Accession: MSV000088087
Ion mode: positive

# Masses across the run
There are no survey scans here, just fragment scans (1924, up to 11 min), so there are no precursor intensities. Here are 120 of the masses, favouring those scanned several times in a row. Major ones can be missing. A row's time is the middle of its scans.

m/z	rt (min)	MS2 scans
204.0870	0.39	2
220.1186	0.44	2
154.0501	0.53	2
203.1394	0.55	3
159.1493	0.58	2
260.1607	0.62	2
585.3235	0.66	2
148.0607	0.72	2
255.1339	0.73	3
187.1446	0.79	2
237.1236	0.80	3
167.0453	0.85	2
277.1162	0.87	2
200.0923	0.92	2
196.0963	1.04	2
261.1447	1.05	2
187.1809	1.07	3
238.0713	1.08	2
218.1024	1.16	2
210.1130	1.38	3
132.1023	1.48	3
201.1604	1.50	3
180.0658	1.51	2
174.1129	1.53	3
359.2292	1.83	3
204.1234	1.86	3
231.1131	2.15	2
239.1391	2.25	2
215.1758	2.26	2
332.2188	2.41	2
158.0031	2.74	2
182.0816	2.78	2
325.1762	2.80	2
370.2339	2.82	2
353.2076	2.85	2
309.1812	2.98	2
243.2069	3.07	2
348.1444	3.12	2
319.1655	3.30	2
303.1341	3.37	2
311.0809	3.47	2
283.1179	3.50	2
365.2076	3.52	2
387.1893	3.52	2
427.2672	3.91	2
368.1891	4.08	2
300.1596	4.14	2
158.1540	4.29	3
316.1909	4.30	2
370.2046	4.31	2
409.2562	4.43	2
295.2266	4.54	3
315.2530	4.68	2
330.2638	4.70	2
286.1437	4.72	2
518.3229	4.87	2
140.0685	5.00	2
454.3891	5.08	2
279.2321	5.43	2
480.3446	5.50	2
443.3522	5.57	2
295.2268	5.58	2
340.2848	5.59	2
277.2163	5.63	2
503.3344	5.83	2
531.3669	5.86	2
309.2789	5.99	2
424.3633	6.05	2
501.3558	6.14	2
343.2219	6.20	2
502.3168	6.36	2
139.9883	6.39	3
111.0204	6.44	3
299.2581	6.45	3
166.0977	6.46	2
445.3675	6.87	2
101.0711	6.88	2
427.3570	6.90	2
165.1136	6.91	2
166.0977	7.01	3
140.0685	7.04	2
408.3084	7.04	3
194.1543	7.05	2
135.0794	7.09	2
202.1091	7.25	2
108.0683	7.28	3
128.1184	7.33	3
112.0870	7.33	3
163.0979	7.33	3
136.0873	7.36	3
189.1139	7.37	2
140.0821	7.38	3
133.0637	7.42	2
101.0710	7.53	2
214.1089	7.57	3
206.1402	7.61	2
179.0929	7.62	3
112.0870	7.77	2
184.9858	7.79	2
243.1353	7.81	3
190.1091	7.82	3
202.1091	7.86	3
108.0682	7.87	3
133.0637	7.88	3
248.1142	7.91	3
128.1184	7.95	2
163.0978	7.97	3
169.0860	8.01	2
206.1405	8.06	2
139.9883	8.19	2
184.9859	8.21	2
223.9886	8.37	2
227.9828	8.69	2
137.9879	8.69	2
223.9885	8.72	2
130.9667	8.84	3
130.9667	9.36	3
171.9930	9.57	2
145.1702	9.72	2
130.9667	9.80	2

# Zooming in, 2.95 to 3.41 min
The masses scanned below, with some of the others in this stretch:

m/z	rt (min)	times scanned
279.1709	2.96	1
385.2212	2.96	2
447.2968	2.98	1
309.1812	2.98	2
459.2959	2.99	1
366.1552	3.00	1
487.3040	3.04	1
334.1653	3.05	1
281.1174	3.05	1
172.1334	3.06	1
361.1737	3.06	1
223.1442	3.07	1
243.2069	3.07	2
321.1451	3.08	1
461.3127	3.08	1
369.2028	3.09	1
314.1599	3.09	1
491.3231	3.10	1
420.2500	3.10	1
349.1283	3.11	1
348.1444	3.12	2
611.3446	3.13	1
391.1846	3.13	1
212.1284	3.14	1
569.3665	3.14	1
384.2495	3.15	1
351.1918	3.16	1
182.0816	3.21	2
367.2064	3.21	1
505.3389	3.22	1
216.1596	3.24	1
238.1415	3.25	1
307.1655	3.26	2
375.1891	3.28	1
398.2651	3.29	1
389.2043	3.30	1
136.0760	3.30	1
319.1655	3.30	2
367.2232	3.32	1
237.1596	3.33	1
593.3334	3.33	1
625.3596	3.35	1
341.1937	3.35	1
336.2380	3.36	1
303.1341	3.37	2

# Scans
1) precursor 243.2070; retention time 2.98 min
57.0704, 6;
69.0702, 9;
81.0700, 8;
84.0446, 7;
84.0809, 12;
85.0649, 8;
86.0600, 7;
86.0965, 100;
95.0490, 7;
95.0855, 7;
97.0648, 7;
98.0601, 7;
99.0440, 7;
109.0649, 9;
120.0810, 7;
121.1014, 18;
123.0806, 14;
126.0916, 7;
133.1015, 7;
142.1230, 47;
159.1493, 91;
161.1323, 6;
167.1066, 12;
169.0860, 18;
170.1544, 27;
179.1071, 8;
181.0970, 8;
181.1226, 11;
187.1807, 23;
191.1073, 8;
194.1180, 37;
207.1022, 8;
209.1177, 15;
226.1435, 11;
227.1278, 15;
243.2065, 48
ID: C13H27N2O2+; most likely C13H26N2O2 as [M+H]+. No structure assigned.
Peaks: 57.0704 = C4H9+; 69.0702 = C5H9+; 81.0700 = C6H9+; 84.0446 = C4H6NO+; 84.0809 = C5H10N+; 85.0649 = C5H9O+; 86.0600 = C4H8NO+; 86.0965 = C5H12N+; 95.0490 = C6H7O+; 95.0855 = C7H11+; 97.0648 = C6H9O+; 98.0601 = C5H8NO+; 99.0440 = C5H7O2+; 109.0649 = C7H9O+; 120.0810 = C8H10N+; 121.1014 = C9H13+; 123.0806 = C8H11O+; 126.0916 = C7H12NO+; 133.1015 = C10H13+; 142.1230 = C8H16NO+; 159.1493 = C8H19N2O+ loss of C5H8O; 161.1323 = C12H17+; 170.1544 = C10H20NO+ loss of C3H7NO; 187.1807 = C10H23N2O+ loss of C3H4O; 243.2065 = C13H27N2O2+ precursor

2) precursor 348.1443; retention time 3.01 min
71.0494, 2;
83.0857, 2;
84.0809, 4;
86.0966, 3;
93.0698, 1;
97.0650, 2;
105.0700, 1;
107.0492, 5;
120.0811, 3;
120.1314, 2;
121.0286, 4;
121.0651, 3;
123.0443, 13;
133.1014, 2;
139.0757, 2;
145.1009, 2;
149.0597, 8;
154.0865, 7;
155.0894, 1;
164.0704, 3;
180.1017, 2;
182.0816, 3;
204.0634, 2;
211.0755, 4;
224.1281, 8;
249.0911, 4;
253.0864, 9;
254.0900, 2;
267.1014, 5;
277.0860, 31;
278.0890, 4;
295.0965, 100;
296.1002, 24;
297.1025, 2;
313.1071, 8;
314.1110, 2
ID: C18H22NO6+; most likely C18H18O6 as [M+NH4]+. No structure assigned.
Peaks: 107.0492 = C7H7O+; 121.0286 = C7H5O2+; 123.0443 = C7H7O2+; 149.0597 = C9H9O2+; 154.0865 = C8H12NO2+; 211.0755 = C14H11O2+; 224.1281 = C12H18NO3+; 253.0864 = C16H13O3+; 267.1014 = C17H15O3+; 277.0860 = C18H13O3+; 295.0965 = C18H15O4+ loss of 2 H2O + NH3; 313.1071 = C18H17O5+ loss of H2O + NH3
Possible structures for C18H18O6 [M+NH4]+ (probability): O=C(O)CCc1ccc(Oc2cc(CCC(=O)O)ccc2O)cc1, p=0.09; O=C(O)CCc1ccc(O)c(-c2cc(CCC(=O)O)ccc2O)c1, p=0.08; O=C(O)CC(c1cccc(O)c1)C(CC(=O)O)c1cccc(O)c1 (in silico), p=0.03; something else, p=0.80

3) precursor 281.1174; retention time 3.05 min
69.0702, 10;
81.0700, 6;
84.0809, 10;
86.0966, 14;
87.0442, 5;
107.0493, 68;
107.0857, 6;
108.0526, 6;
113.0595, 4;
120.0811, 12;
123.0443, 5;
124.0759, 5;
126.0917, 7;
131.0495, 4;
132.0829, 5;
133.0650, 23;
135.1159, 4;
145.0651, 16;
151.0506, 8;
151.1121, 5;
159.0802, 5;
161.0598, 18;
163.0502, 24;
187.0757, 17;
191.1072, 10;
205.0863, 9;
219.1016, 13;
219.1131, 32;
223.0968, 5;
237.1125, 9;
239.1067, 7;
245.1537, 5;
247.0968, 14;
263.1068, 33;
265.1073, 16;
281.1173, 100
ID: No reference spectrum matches. No formula scored well. Mass differences fit H2O to 263.1068, C2H2O to 239.1067. Low-mass fragments fit 126.0917 C7H12NO+, 124.0759 C7H10NO+, 123.0443 C7H7O2+, 120.0811 C8H10N+, 113.0595 C6H9O2+, 107.0857 C8H11+, 107.0493 C7H7O+, 87.0442 C4H7O2+, 86.0966 C5H12N+, 84.0809 C5H10N+, 81.0700 C6H9+, 69.0702 C5H9+. Commonly read as 120.0811 (phenylalanine immonium), 86.0966 (leucine or isoleucine immonium), though other structures fit.

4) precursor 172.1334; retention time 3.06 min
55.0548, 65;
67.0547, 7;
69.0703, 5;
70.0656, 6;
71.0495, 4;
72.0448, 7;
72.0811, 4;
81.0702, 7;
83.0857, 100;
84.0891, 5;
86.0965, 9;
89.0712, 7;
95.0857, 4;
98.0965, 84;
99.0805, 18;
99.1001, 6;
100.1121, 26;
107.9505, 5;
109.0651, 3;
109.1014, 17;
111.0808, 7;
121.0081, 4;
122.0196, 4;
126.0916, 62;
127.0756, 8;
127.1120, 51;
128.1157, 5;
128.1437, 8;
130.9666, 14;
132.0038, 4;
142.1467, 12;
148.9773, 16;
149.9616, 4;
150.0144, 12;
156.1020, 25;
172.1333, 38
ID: C9H18NO2+; most likely C9H17NO2 as [M+H]+. No structure assigned.
Peaks: 55.0548 = C4H7+; 67.0547 = C5H7+; 69.0703 = C5H9+; 70.0656 = C4H8N+; 72.0448 = C3H6NO+; 72.0811 = C4H10N+; 81.0702 = C6H9+ loss of C3H9NO2; 83.0857 = C6H11+ loss of C3H7NO2; 86.0965 = C5H12N+ loss of C4H6O2; 98.0965 = C6H12N+ loss of C3H6O2; 99.0805 = C6H11O+ loss of C3H7NO; 100.1121 = C6H14N+ loss of C3H4O2; 109.1014 = C8H13+ loss of CH5NO2; 111.0808 = C7H11O+ loss of C2H7NO; 126.0916 = C7H12NO+ loss of C2H6O; 127.0756 = C7H11O2+ loss of C2H7N; 127.1120 = C8H15O+ loss of CH3NO; 128.1437 = C8H18N+ loss of CO2; 156.1020 = C8H14NO2+ loss of CH4; 172.1333 = C9H18NO2+ precursor

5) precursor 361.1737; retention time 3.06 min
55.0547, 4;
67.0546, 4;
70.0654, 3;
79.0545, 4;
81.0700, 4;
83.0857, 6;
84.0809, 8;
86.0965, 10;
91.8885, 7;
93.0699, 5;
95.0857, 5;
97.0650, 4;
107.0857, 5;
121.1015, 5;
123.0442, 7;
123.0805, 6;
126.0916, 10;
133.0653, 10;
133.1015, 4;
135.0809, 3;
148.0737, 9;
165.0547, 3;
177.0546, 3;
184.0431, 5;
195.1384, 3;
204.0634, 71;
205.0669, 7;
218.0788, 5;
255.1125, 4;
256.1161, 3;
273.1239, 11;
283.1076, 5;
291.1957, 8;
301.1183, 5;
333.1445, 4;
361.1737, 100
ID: Ion formula probably C17H26N2NaO5+. This ion alone may not settle the call.
Peaks: 55.0547 = C4H7+; 67.0546 = C5H7+; 70.0654 = C4H8N+; 79.0545 = C6H7+; 81.0700 = C6H9+; 83.0857 = C6H11+; 84.0809 = C5H10N+; 86.0965 = C5H12N+; 93.0699 = C7H9+; 95.0857 = C7H11+; 97.0650 = C6H9O+; 107.0857 = C8H11+; 121.1015 = C9H13+; 123.0442 = C7H7O2+; 123.0805 = C8H11O+; 126.0916 = C7H12NO+; 133.0653 = C9H9O+; 133.1015 = C10H13+; 135.0809 = C9H11O+; 148.0737 = C7H11NNaO+; 165.0547 = C9H9O3+; 177.0546 = C10H9O3+; 195.1384 = C12H19O2+; 204.0634 = C9H11NNaO3+; 218.0788 = C10H13NNaO3+; 255.1125 = C15H15N2O2+; 256.1161 = C10H19NNaO5+; 273.1239 = C15H17N2O3+; 361.1737 = C17H26N2NaO5+ precursor

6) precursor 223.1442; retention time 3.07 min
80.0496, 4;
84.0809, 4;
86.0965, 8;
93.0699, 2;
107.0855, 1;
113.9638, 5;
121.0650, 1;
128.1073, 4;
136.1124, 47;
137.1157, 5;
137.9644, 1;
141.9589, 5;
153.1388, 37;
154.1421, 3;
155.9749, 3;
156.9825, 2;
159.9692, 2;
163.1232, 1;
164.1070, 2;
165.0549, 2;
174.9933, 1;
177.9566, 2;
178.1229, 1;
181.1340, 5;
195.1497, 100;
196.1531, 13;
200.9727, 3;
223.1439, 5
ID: Ion formula probably C12H19N2O2+.
Peaks: 86.0965 = C5H12N+; 128.1073 = C7H14NO+ loss of C5H5NO; 136.1124 = C9H14N+ loss of C3H5NO2; 153.1388 = C9H17N2+ loss of C3H2O2; 181.1340 = C10H17N2O+ loss of C2H2O; 195.1497 = C11H19N2O+ loss of CO; 223.1439 = C12H19N2O2+ precursor

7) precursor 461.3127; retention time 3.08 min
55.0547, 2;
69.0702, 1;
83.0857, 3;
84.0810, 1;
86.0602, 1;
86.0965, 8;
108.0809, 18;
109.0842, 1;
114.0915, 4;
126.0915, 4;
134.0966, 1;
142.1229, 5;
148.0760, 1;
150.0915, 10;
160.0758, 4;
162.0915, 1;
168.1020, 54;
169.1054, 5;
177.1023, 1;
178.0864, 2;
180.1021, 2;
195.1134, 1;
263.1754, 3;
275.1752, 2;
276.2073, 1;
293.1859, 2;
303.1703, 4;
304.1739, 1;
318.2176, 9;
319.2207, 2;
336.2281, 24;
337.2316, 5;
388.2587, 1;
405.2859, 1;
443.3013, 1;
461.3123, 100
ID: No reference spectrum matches. Tentative formulas, best first: C25H41N4O4+, score 0.73. The first would be C25H40N4O4 as [M+H]+. If C25H41N4O4+: fragment formulas: 336.2281 C18H30N3O3+, 318.2176 C18H28N3O2+, 303.1703 C17H23N2O3+, 293.1859 C16H25N2O3+, 263.1754 C15H23N2O2+, 168.1020 C9H14NO2+, 160.0758 C10H10NO+, 150.0915 C9H12NO+, 142.1229 C8H16NO+, 126.0915 C7H12NO+, 114.0915 C6H12NO+, 108.0809 C7H10N+, 86.0965 C5H12N+, 83.0857 C6H11+.

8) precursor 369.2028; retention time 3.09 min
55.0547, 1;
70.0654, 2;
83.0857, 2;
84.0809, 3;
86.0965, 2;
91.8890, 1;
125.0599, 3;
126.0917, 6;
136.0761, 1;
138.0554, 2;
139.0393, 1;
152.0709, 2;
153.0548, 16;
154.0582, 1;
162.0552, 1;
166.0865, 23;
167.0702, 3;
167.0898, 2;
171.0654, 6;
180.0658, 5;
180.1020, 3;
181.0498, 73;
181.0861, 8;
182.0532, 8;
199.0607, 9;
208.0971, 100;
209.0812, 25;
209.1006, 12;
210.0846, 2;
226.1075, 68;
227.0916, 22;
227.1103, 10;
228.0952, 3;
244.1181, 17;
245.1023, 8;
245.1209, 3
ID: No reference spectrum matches. Tentative formulas, best first: C18H29N2O6+, score 0.31. Low-mass fragments fit 153.0548 C8H9O3+, 126.0917 C7H12NO+.

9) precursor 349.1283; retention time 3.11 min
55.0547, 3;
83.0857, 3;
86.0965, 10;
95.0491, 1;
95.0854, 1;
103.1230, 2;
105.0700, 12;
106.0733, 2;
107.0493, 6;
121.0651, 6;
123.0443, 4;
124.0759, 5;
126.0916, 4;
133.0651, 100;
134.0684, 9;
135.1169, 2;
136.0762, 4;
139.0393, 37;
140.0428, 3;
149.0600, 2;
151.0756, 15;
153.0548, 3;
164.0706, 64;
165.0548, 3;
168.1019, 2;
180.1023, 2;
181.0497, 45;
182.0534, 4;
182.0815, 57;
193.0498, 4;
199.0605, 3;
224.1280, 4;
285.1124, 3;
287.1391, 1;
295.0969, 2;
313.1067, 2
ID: Ion formula probably C18H21O7+.
Peaks: 105.0700 = C8H9+; 107.0493 = C7H7O+; 121.0651 = C8H9O+; 123.0443 = C7H7O2+; 133.0651 = C9H9O+; 139.0393 = C7H7O3+; 151.0756 = C9H11O2+; 181.0497 = C9H9O4+

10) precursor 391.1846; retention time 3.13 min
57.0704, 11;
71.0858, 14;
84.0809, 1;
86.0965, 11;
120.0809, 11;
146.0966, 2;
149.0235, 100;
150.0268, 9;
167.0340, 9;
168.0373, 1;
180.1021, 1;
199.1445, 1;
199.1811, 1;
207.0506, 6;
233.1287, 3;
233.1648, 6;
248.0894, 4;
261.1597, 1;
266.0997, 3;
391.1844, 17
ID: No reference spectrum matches. Tentative formulas, best first: C18H28N2NaO6+, score 0.09. Low-mass fragments fit 120.0809 C8H10N+, 86.0965 C5H12N+, 71.0858 C5H11+, 57.0704 C4H9+.

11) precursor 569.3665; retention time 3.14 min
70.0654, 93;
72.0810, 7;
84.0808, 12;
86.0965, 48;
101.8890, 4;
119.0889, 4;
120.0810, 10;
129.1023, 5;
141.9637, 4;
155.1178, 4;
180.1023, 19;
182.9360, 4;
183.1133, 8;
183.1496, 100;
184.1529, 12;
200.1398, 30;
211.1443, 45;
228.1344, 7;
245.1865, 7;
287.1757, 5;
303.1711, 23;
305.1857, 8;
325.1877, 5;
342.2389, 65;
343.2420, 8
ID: C27H49N6O7+; most likely C27H48N6O7 as [M+H]+. No structure assigned.
Peaks: 70.0654 = C4H8N+; 72.0810 = C4H10N+; 84.0808 = C5H10N+; 86.0965 = C5H12N+; 120.0810 = C8H10N+; 129.1023 = C6H13N2O+; 155.1178 = C8H15N2O+; 180.1023 = C10H14NO2+; 183.1133 = C9H15N2O2+; 183.1496 = C10H19N2O+; 200.1398 = C9H18N3O2+; 211.1443 = C11H19N2O2+; 228.1344 = C10H18N3O3+; 245.1865 = C12H25N2O3+; 287.1757 = C17H23N2O2+; 303.1711 = C17H23N2O3+; 305.1857 = C17H25N2O3+; 325.1877 = C15H25N4O4+; 342.2389 = C17H32N3O4+

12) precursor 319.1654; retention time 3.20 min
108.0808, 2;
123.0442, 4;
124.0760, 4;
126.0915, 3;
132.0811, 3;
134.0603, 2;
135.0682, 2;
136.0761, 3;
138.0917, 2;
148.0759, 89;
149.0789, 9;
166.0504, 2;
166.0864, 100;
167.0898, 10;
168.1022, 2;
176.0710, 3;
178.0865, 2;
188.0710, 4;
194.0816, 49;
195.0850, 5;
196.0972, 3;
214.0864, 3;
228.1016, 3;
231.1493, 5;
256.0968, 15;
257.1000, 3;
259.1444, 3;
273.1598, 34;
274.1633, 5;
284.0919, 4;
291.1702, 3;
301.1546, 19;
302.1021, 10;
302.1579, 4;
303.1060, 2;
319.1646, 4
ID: C17H23N2O4+; most likely C17H22N2O4 as [M+H]+. No structure assigned.
Peaks: 148.0759 = C9H10NO+; 166.0864 = C9H12NO2+; 188.0710 = C11H10NO2+; 194.0816 = C10H12NO3+; 231.1493 = C14H19N2O+ loss of C3H4O3; 256.0968 = C15H14NO3+; 273.1598 = C16H21N2O2+ loss of CH2O2; 301.1546 = C17H21N2O3+ loss of H2O; 319.1646 = C17H23N2O4+ precursor

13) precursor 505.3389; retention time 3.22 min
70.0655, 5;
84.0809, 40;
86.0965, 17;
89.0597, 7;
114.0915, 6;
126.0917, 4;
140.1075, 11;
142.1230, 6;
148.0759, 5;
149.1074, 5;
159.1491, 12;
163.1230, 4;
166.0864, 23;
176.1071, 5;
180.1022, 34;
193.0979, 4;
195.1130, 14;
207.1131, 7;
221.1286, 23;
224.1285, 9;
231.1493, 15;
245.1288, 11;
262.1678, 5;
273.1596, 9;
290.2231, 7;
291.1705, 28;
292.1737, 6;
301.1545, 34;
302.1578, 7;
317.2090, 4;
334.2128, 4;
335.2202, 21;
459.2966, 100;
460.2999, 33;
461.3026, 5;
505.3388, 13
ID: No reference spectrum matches. Tentative formulas, best first: C27H45N4O5+, score 0.15. Mass differences fit C2H6O to 459.2966. Low-mass fragments fit 159.1491 C8H19N2O+, 149.1074 C9H13N2+, 142.1230 C8H16NO+, 140.1075 C8H14NO+, 114.0915 C6H12NO+, 89.0597 C4H9O2+, 86.0965 C5H12N+, 84.0809 C5H10N+, 70.0655 C4H8N+. Commonly read as 86.0965 (leucine or isoleucine immonium), 84.0809 (lysine or pipecolate immonium), though other structures fit.

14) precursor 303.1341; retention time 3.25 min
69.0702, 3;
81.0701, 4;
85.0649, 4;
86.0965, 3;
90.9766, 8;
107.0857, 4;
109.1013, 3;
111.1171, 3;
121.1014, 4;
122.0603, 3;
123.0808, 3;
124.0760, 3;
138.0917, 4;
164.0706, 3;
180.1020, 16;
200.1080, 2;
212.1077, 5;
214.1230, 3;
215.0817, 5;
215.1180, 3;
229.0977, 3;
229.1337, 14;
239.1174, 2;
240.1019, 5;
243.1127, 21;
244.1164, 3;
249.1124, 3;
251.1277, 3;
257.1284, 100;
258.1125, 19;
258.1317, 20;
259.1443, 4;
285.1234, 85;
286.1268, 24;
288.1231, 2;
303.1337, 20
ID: The ion is C16H19N2O4+.
Peaks: 107.0857 = C8H11+; 138.0917 = C8H12NO+; 180.1020 = C10H14NO2+; 212.1077 = C14H14NO+ loss of C2H5NO3; 215.0817 = C12H11N2O2+ loss of C4H8O2; 229.1337 = C14H17N2O+ loss of C2H2O3; 240.1019 = C15H14NO2+ loss of CH5NO2; 243.1127 = C14H15N2O2+ loss of C2H4O2; 257.1284 = C15H17N2O2+ loss of CH2O2; 258.1125 = C15H16NO3+ loss of CH3NO; 259.1443 = C15H19N2O2+ loss of CO2; 285.1234 = C16H17N2O3+ loss of H2O; 303.1337 = C16H19N2O4+ precursor

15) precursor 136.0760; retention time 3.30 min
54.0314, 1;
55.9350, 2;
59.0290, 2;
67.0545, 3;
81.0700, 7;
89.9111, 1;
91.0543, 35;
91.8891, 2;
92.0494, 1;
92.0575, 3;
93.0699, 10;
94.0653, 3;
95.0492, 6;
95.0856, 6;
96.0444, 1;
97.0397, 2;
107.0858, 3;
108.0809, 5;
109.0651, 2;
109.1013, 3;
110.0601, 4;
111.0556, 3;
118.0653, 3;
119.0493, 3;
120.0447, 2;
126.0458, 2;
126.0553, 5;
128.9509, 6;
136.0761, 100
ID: The ion is C8H10NO+.
Peaks: 67.0545 = C5H7+ loss of C3H3NO; 81.0700 = C6H9+ loss of C2HNO; 91.0543 = C7H7+ loss of CH3NO; 92.0494 = C6H6N+ loss of C2H4O; 93.0699 = C7H9+ loss of HNCO; 94.0653 = C6H8N+ loss of C2H2O; 95.0492 = C6H7O+ loss of C2H3N; 108.0809 = C7H10N+ loss of CO; 109.0651 = C7H9O+ loss of HCN; 110.0601 = C6H8NO+ loss of C2H2; 118.0653 = C8H8N+ loss of H2O; 119.0493 = C8H7O+ loss of NH3; 120.0447 = C7H6NO+ loss of CH4; 136.0761 = C8H10NO+ precursor

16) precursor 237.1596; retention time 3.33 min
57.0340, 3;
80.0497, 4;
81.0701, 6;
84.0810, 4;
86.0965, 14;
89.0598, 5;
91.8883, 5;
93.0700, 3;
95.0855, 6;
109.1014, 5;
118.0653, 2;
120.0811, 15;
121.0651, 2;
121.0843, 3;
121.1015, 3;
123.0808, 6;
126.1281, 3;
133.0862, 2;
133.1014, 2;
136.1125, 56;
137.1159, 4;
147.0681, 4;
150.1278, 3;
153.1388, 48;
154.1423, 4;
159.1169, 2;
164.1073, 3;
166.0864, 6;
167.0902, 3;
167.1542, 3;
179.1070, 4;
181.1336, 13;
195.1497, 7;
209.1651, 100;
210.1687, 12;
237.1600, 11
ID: C13H21N2O2+; most likely C13H20N2O2 as [M+H]+. No structure assigned.
Peaks: 81.0701 = C6H9+; 84.0810 = C5H10N+; 86.0965 = C5H12N+; 95.0855 = C7H11+; 109.1014 = C8H13+; 120.0811 = C8H10N+; 123.0808 = C8H11O+; 136.1125 = C9H14N+; 153.1388 = C9H17N2+ loss of C4H4O2; 166.0864 = C9H12NO2+ loss of C4H9N; 181.1336 = C10H17N2O+ loss of C3H4O; 195.1497 = C11H19N2O+ loss of C2H2O; 209.1651 = C12H21N2O+ loss of CO; 237.1600 = C13H21N2O2+ precursor

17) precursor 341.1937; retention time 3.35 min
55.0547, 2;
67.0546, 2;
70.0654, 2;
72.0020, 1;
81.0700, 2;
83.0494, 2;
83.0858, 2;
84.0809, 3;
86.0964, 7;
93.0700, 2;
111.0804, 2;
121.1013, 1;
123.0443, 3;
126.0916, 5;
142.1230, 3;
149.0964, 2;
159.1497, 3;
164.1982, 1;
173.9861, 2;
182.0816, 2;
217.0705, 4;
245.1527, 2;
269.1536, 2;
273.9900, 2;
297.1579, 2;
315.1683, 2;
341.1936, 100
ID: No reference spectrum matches. No formula scored well. Low-mass fragments fit 159.1497 C8H19N2O+, 149.0964 C10H13O+, 142.1230 C8H16NO+, 126.0916 C7H12NO+, 123.0443 C7H7O2+, 121.1013 C9H13+, 111.0804 C7H11O+, 93.0700 C7H9+, 86.0964 C5H12N+, 84.0809 C5H10N+, 83.0858 C6H11+, 83.0494 C5H7O+, 81.0700 C6H9+, 70.0654 C4H8N+, 67.0546 C5H7+, 55.0547 C4H7+. Commonly read as 86.0964 (leucine or isoleucine immonium), 84.0809 (lysine or pipecolate immonium), 70.0654 (proline immonium), though other structures fit.

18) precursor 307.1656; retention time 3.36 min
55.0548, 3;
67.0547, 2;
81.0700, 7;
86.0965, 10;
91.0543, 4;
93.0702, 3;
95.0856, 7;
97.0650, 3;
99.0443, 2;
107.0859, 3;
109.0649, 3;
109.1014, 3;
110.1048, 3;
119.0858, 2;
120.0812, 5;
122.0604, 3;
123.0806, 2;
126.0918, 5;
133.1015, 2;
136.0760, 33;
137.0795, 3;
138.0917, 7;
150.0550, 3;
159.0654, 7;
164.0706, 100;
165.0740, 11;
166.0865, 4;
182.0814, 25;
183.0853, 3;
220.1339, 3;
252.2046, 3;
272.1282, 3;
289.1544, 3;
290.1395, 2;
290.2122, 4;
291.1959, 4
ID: Ion formula probably C16H23N2O4+. This ion alone may not settle the call.
Peaks: 81.0700 = C6H9+; 86.0965 = C5H12N+; 95.0856 = C7H11+; 120.0812 = C8H10N+; 126.0918 = C7H12NO+; 136.0760 = C8H10NO+; 138.0917 = C8H12NO+; 159.0654 = C7H11O4+; 164.0706 = C9H10NO2+; 182.0814 = C9H12NO3+

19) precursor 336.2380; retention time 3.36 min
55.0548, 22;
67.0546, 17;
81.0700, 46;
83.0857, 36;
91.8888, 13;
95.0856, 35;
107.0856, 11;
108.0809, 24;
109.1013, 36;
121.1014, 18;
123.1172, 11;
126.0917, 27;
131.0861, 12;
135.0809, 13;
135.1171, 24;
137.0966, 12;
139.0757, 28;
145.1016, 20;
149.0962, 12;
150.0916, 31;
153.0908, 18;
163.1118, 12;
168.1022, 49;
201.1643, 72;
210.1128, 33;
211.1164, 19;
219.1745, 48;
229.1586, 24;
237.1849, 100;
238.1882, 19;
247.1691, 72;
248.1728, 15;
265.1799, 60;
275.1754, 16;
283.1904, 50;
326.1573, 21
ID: The ion is C16H34NO6+. Likely class: Fatty Acyls.
Peaks: 55.0548 = C4H7+; 67.0546 = C5H7+; 81.0700 = C6H9+; 83.0857 = C6H11+; 95.0856 = C7H11+; 107.0856 = C8H11+; 109.1013 = C8H13+; 121.1014 = C9H13+; 123.1172 = C9H15+; 131.0861 = C10H11+; 135.0809 = C9H11O+; 135.1171 = C10H15+; 137.0966 = C9H13O+; 139.0757 = C8H11O2+; 145.1016 = C11H13+; 149.0962 = C10H13O+; 150.0916 = C9H12NO+; 153.0908 = C9H13O2+; 163.1118 = C11H15O+; 168.1022 = C9H14NO2+; 201.1643 = C15H21+; 219.1745 = C15H23O+; 237.1849 = C15H25O2+; 247.1691 = C16H23O2+; 265.1799 = C16H25O3+; 283.1904 = C16H27O4+ loss of 2 H2O + NH3

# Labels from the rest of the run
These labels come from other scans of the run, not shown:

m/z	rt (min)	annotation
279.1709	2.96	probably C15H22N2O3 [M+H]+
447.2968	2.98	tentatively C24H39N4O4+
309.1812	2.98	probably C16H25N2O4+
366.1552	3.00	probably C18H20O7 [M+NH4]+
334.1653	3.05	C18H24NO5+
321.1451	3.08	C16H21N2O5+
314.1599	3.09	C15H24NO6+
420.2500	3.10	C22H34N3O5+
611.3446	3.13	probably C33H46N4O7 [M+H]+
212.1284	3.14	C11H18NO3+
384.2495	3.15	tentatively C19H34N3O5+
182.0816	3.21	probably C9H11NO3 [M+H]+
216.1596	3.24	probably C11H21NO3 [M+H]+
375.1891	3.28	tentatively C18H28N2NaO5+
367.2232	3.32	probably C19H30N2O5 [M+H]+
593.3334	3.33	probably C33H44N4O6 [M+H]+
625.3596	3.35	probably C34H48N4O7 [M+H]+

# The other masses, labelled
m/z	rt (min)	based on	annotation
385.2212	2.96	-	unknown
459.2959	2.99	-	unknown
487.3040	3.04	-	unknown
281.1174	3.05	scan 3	unknown
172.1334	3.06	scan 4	probably C9H17NO2 [M+H]+
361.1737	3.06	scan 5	tentatively C17H26N2NaO5+
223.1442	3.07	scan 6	tentatively C12H19N2O2+
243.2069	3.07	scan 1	probably C13H26N2O2 [M+H]+
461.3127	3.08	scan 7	unknown
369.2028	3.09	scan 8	unknown
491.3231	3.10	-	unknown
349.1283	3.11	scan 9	tentatively C18H21O7+
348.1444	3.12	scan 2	probably C18H18O6 [M+NH4]+
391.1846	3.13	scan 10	unknown
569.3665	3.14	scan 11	probably C27H48N6O7 [M+H]+
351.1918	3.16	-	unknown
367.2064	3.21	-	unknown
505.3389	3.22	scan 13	unknown
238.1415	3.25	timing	probably [M+Na]+ of the molecule that gives 216.1596 (C11H21NO3)
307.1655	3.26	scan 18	tentatively C16H23N2O4+
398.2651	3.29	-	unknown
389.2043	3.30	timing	probably [M+Na]+ of the molecule that gives 367.2232 (C19H30N2O5)
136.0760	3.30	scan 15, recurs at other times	C8H10NO+ (perhaps background, or a peak's tail)
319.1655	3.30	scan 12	probably C17H22N2O4 [M+H]+
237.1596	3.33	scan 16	probably C13H20N2O2 [M+H]+
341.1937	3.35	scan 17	unknown
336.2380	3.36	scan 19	C16H34NO6+
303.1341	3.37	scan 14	C16H19N2O4+

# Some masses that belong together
- At 3.24 min, 2 masses probably come from one molecule, C11H21NO3: 216.1596 [M+H]+ and 238.1415 [M+Na]+.
- At 3.32 min, 2 masses probably come from one molecule, C19H30N2O5: 367.2232 [M+H]+ and 389.2043 [M+Na]+.